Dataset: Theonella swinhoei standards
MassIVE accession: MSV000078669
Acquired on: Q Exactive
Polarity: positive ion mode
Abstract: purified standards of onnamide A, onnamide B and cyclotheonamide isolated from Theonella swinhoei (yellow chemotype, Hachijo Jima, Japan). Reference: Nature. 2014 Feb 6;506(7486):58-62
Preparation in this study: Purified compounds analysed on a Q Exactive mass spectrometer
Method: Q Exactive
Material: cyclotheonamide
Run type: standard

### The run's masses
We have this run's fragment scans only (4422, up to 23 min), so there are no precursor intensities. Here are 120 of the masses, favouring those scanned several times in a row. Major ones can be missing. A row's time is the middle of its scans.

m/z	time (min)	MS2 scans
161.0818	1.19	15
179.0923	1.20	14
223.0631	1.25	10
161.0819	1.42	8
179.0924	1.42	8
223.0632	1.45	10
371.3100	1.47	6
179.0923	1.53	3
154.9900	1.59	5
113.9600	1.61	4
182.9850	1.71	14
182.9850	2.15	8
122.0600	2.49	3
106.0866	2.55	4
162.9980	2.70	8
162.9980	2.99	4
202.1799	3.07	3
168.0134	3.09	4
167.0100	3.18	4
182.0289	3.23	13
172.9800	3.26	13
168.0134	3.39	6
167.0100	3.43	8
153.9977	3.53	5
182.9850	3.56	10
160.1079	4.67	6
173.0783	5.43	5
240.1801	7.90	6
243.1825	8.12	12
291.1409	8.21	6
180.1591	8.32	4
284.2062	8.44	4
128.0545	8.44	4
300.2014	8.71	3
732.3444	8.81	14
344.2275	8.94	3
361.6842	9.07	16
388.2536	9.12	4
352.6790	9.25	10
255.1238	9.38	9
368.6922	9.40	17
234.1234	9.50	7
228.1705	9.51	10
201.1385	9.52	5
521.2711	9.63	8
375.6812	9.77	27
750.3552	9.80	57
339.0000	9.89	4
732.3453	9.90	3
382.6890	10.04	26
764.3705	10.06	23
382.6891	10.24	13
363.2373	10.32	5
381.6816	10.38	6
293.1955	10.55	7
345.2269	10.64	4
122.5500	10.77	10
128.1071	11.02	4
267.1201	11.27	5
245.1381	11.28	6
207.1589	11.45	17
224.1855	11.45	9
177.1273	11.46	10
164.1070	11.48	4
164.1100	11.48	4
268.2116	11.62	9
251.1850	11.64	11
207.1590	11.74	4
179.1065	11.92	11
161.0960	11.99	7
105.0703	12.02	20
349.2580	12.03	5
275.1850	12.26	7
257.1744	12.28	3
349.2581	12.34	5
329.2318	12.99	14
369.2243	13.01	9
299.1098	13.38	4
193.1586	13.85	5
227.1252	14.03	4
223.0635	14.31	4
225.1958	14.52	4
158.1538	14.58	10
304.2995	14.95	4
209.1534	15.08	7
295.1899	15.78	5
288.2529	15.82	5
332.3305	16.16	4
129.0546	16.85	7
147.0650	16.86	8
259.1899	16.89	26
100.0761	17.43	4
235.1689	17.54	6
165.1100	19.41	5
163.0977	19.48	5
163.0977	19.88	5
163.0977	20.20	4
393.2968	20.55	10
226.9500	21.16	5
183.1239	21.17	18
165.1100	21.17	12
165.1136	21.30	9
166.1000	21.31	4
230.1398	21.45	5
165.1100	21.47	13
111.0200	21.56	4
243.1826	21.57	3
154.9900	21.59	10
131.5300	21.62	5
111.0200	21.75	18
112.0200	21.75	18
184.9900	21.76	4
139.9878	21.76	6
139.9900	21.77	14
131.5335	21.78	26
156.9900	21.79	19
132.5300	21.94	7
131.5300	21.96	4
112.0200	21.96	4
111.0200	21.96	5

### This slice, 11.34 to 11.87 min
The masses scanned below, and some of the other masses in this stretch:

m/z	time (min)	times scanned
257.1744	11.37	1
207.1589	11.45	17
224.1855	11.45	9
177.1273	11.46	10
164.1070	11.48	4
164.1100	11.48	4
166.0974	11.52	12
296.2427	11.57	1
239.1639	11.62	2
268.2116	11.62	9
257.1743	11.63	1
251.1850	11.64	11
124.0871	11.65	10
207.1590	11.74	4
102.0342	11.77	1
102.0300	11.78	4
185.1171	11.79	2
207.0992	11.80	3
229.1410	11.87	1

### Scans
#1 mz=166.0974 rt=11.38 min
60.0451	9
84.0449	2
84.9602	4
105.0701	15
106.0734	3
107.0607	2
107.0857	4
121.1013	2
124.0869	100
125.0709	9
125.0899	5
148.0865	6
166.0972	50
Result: C8H12N3O+; most likely C8H11N3O as [M+H]+. No structure assigned. Confidence 0.94. Class: Organonitrogen compounds.
Fragment ions: 60.0451 C2H6NO+ | 124.0869 C6H10N3+ | 125.0709 C6H9N2O+ | 148.0865 C8H10N3+ | 166.0972 C8H12N3O+ precursor

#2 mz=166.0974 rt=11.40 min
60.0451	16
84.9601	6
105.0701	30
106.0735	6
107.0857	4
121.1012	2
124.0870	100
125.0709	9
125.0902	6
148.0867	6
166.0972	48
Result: C8H12N3O+; most likely C8H11N3O as [M+H]+. No structure assigned. Confidence 0.93. Class: Organonitrogen compounds.
Fragment ions: 60.0451 C2H6NO+ | 124.0870 C6H10N3+ | 125.0709 C6H9N2O+ | 148.0867 C8H10N3+ | 166.0972 C8H12N3O+ precursor

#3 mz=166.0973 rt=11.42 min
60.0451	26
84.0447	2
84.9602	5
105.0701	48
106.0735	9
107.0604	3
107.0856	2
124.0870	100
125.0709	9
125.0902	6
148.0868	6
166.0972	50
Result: C8H12N3O+; most likely C8H11N3O as [M+H]+. No structure assigned. Confidence 0.93. Class: Organonitrogen compounds.
Fragment ions: 60.0451 C2H6NO+ | 124.0870 C6H10N3+ | 125.0709 C6H9N2O+ | 148.0868 C8H10N3+ | 166.0972 C8H12N3O+ precursor

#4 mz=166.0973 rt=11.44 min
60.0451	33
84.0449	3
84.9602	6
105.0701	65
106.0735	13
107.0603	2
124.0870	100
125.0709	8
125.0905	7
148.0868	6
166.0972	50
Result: C8H12N3O+; most likely C8H11N3O as [M+H]+. No structure assigned. Confidence 0.93. Class: Organonitrogen compounds.
Fragment ions: 60.0451 C2H6NO+ | 124.0870 C6H10N3+ | 125.0709 C6H9N2O+ | 148.0868 C8H10N3+ | 166.0972 C8H12N3O+ precursor

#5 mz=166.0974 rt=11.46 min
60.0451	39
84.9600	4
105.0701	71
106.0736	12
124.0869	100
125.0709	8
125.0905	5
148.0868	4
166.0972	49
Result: C8H12N3O+; most likely C8H11N3O as [M+H]+. No structure assigned. Confidence 0.93. Class: Organonitrogen compounds.
Fragment ions: 60.0451 C2H6NO+ | 124.0869 C6H10N3+ | 125.0709 C6H9N2O+ | 148.0868 C8H10N3+ | 166.0972 C8H12N3O+ precursor

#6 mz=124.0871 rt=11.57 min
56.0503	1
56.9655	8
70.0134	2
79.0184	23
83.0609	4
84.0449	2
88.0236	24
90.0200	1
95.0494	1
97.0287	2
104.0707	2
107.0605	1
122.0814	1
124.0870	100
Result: Ion formula C6H10N3+; adduct and structure open. May be an in-source fragment.

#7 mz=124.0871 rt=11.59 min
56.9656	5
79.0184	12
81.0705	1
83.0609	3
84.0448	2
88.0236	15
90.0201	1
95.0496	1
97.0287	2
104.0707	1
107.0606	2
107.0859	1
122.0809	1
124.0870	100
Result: Ion formula C6H10N3+; adduct and structure open. May be an in-source fragment.

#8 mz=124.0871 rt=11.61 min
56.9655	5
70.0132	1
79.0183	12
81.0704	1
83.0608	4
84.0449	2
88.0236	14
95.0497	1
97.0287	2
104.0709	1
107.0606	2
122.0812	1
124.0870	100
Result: Ion formula C6H10N3+; adduct and structure open. May be an in-source fragment.

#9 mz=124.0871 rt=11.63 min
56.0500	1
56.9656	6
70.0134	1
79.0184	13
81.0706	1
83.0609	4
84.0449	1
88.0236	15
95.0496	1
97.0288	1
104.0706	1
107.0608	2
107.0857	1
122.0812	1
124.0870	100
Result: Ion formula C6H10N3+; adduct and structure open. May be an in-source fragment.

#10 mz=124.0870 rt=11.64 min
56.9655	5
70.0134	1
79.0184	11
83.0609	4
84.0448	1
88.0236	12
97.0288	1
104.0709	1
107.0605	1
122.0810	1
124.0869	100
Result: Tentative composition C6H10N3+. May be an in-source fragment.

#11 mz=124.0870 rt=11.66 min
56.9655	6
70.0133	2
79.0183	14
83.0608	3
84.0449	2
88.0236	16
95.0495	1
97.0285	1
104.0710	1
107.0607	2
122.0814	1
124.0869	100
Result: Ion formula C6H10N3+; adduct and structure open. May be an in-source fragment.

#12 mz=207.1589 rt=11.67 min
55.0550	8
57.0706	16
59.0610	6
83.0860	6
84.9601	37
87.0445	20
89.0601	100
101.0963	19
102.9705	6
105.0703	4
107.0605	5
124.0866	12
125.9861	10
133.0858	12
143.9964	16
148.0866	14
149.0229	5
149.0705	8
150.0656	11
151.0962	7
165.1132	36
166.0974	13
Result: [M+H]+ of C10H22O4; probably Triethylene glycol monobutyl ether, CCCCOCCOCCOCCO or a near isomer. Confidence 0.76.
Fragment ions: 55.0550 C4H7+ | 57.0706 C4H9+ | 83.0860 C6H11+ | 87.0445 C4H7O2+ | 89.0601 C4H9O2+ | 101.0963 C6H13O+ | 105.0703 C8H9+ | 133.0858 C6H13O3+ | 151.0962 C6H15O4+ | 165.1132 C7H17O4+
Structure candidates for C10H22O4 [M+H]+, most likely first: Triethylene glycol monobutyl ether, CCCCOCCOCCOCCO: 0.49 | something else: 0.51

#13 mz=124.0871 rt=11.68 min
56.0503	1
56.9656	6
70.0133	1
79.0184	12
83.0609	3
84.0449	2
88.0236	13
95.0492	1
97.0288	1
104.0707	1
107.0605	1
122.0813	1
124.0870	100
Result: Tentative composition C6H10N3+. The call may need more than this one scan.

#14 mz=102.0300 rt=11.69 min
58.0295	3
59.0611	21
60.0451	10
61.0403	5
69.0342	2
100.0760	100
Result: No annotation.

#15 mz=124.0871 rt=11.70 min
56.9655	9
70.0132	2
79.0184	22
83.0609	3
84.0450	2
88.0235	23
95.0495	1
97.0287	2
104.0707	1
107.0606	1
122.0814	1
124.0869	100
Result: Tentative composition C6H10N3+. The call may need more than this one scan.

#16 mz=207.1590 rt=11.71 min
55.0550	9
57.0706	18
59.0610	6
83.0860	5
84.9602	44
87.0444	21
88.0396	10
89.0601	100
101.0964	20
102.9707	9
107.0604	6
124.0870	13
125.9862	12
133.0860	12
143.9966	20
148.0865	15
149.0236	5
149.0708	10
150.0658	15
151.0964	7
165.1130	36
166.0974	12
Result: [M+H]+ of C10H22O4; probably Triethylene glycol monobutyl ether, CCCCOCCOCCOCCO or a near isomer. Confidence 0.76.
Fragment ions: 55.0550 C4H7+ | 57.0706 C4H9+ | 83.0860 C6H11+ | 87.0444 C4H7O2+ | 89.0601 C4H9O2+ | 101.0964 C6H13O+ | 133.0860 C6H13O3+ | 151.0964 C6H15O4+ | 165.1130 C7H17O4+
Structure candidates for C10H22O4 [M+H]+, most likely first: Triethylene glycol monobutyl ether, CCCCOCCOCCOCCO: 0.49 | something else: 0.51

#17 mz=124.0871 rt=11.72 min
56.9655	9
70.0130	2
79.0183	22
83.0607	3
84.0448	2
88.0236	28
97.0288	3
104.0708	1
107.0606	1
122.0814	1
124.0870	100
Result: Ion formula C6H10N3+; adduct and structure open. May be an in-source fragment.

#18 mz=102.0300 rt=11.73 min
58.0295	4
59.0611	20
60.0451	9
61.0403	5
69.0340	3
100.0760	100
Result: No confident match or formula.

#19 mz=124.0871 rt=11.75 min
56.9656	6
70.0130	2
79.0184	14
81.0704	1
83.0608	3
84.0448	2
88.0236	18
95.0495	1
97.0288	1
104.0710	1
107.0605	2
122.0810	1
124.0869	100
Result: Ion formula C6H10N3+; adduct and structure open. May be an in-source fragment.

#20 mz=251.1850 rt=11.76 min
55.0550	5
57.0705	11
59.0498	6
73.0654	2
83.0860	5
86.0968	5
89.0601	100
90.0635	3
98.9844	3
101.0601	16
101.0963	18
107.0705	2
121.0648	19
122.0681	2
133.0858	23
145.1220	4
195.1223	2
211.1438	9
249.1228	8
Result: C12H26O5, [M+H]+: Tetraethyleneglycol monobutyl ether or an isomer (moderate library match). CCCCOCCOCCOCCOCCO.
Fragment ions: 55.0550 C4H7+ | 57.0705 C4H9+ | 59.0498 C3H7O+ | 73.0654 C4H9O+ | 83.0860 C6H11+ | 89.0601 C4H9O2+ | 101.0963 C6H13O+ | 107.0705 C4H11O3+ | 133.0858 C6H13O3+ | 145.1220 C8H17O2+ | 195.1223 C8H19O5+

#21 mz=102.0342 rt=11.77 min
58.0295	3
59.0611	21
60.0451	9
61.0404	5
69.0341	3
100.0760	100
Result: No annotation.

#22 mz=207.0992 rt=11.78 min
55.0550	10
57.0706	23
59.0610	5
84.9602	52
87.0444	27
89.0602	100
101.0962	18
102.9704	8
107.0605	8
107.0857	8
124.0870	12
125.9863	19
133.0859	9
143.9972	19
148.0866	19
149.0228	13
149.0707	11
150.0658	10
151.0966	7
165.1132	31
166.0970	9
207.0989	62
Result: C10H16NaO3+; most likely C10H16O3 as [M+Na]+. No structure assigned. Another ion of the same compound would help confirm this. Confidence 0.88.
Fragment ions: 55.0550 C4H7+ | 57.0706 C4H9+ | 87.0444 C4H7O2+ | 89.0602 C4H9O2+ | 101.0962 C6H13O+ | 107.0857 C8H11+ | 133.0859 C6H13O3+ | 207.0989 C10H16NaO3+ precursor

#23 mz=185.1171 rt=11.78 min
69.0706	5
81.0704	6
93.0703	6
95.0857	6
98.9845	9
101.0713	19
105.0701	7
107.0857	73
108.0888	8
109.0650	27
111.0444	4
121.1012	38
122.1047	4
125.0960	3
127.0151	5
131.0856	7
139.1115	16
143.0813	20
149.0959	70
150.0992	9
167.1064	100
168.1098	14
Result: Elutes with scan 22, and the two masses fit one molecule, C10H16O3, as [M+Na]+ there and [M+H]+ here. The ion is then C10H17O3+.
Fragment ions: 69.0706 C5H9+ | 81.0704 C6H9+ | 93.0703 C7H9+ | 95.0857 C7H11+ | 105.0701 C8H9+ | 107.0857 C8H11+ | 109.0650 C7H9O+ | 111.0444 C6H7O2+ | 121.1012 C9H13+ | 125.0960 C8H13O+ | 131.0856 C10H11+ | 139.1115 C9H15O+ | 149.0959 C10H13O+ | 167.1064 C10H15O2+

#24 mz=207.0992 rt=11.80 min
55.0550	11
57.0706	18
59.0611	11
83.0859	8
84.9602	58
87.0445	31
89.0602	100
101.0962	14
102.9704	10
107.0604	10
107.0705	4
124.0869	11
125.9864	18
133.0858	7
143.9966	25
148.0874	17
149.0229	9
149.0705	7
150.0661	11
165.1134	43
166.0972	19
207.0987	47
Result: C10H16NaO3+; most likely C10H16O3 as [M+Na]+. No structure assigned. Another ion of the same compound would help confirm this. Confidence 0.88.
Fragment ions: 55.0550 C4H7+ | 57.0706 C4H9+ | 83.0859 C6H11+ | 87.0445 C4H7O2+ | 89.0602 C4H9O2+ | 101.0962 C6H13O+ | 107.0705 C4H11O3+ | 133.0858 C6H13O3+ | 207.0987 C10H16NaO3+ precursor

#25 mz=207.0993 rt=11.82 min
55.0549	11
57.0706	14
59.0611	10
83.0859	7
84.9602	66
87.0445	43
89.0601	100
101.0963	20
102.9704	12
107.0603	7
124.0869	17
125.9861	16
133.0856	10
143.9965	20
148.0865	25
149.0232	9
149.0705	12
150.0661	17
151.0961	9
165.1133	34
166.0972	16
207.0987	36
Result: C10H16NaO3+; most likely C10H16O3 as [M+Na]+. No structure assigned. Another ion of the same compound would help confirm this. Confidence 0.86.
Fragment ions: 55.0549 C4H7+ | 57.0706 C4H9+ | 83.0859 C6H11+ | 87.0445 C4H7O2+ | 89.0601 C4H9O2+ | 101.0963 C6H13O+ | 133.0856 C6H13O3+ | 207.0987 C10H16NaO3+ precursor

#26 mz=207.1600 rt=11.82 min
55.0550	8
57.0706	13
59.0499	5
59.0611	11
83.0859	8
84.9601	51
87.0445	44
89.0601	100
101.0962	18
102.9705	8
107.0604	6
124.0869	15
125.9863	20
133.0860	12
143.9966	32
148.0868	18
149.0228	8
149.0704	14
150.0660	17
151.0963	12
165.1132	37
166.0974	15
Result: [M+H]+ of C10H22O4; probably Triethylene glycol monobutyl ether, CCCCOCCOCCOCCO or a near isomer. Confidence 0.76.
Fragment ions: 55.0550 C4H7+ | 57.0706 C4H9+ | 59.0499 C3H7O+ | 83.0859 C6H11+ | 87.0445 C4H7O2+ | 89.0601 C4H9O2+ | 101.0962 C6H13O+ | 133.0860 C6H13O3+ | 151.0963 C6H15O4+ | 165.1132 C7H17O4+
Structure candidates for C10H22O4 [M+H]+, most likely first: Triethylene glycol monobutyl ether, CCCCOCCOCCOCCO: 0.49 | something else: 0.51

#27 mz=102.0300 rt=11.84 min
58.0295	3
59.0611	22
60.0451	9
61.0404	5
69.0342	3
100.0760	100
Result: No annotation.

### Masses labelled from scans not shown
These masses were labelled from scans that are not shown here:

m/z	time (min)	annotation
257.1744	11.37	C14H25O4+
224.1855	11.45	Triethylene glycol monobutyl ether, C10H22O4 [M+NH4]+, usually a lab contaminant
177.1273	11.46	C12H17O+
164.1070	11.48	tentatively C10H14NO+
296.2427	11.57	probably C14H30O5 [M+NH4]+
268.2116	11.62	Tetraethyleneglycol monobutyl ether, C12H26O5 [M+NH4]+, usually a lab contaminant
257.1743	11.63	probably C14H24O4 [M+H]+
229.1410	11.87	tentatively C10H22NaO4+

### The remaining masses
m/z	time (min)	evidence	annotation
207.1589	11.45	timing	probably [M+H]+ of the molecule that gives 224.1855 (Triethylene glycol monobutyl ether), usually a lab contaminant
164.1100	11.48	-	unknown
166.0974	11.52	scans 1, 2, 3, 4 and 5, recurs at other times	probably C8H11N3O [M+H]+ (perhaps background, or a peak's tail)
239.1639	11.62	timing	probably [M+H-H2O]+ of the molecule that gives 257.1743 (C14H24O4)
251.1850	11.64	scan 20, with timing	probably [M+H]+ of the molecule that gives 268.2116 (Tetraethyleneglycol monobutyl ether), usually a lab contaminant
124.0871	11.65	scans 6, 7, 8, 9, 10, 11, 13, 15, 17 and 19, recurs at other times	probably C6H10N3+ (perhaps background, or a peak's tail)
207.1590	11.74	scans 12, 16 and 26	likely Triethylene glycol monobutyl ether or an isomer, C10H22O4 [M+H]+, usually a lab contaminant
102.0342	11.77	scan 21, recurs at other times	unknown (perhaps background, or a peak's tail)
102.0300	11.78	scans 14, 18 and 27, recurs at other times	unknown (perhaps background, or a peak's tail)
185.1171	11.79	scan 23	probably C10H16O3 [M+H]+
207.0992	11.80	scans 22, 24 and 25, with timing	probably [M+Na]+ of the molecule that gives 185.1171 (C10H16O3)

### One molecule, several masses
- At 11.45 min, 2 masses probably come from one molecule, Triethylene glycol monobutyl ether (C10H22O4), usually a lab contaminant: 224.1855 [M+NH4]+ and 207.1589 [M+H]+.
- At 11.62 min, 2 masses probably come from one molecule, Tetraethyleneglycol monobutyl ether (C12H26O5), usually a lab contaminant: 268.2116 [M+NH4]+ and 251.1850 [M+H]+.
- At 11.63 min, 2 masses probably come from one molecule, C14H24O4: 257.1743 [M+H]+ and 239.1639 [M+H-H2O]+.
- At 11.79 min, 2 masses probably come from one molecule, C10H16O3: 185.1171 [M+H]+ and 207.0992 [M+Na]+.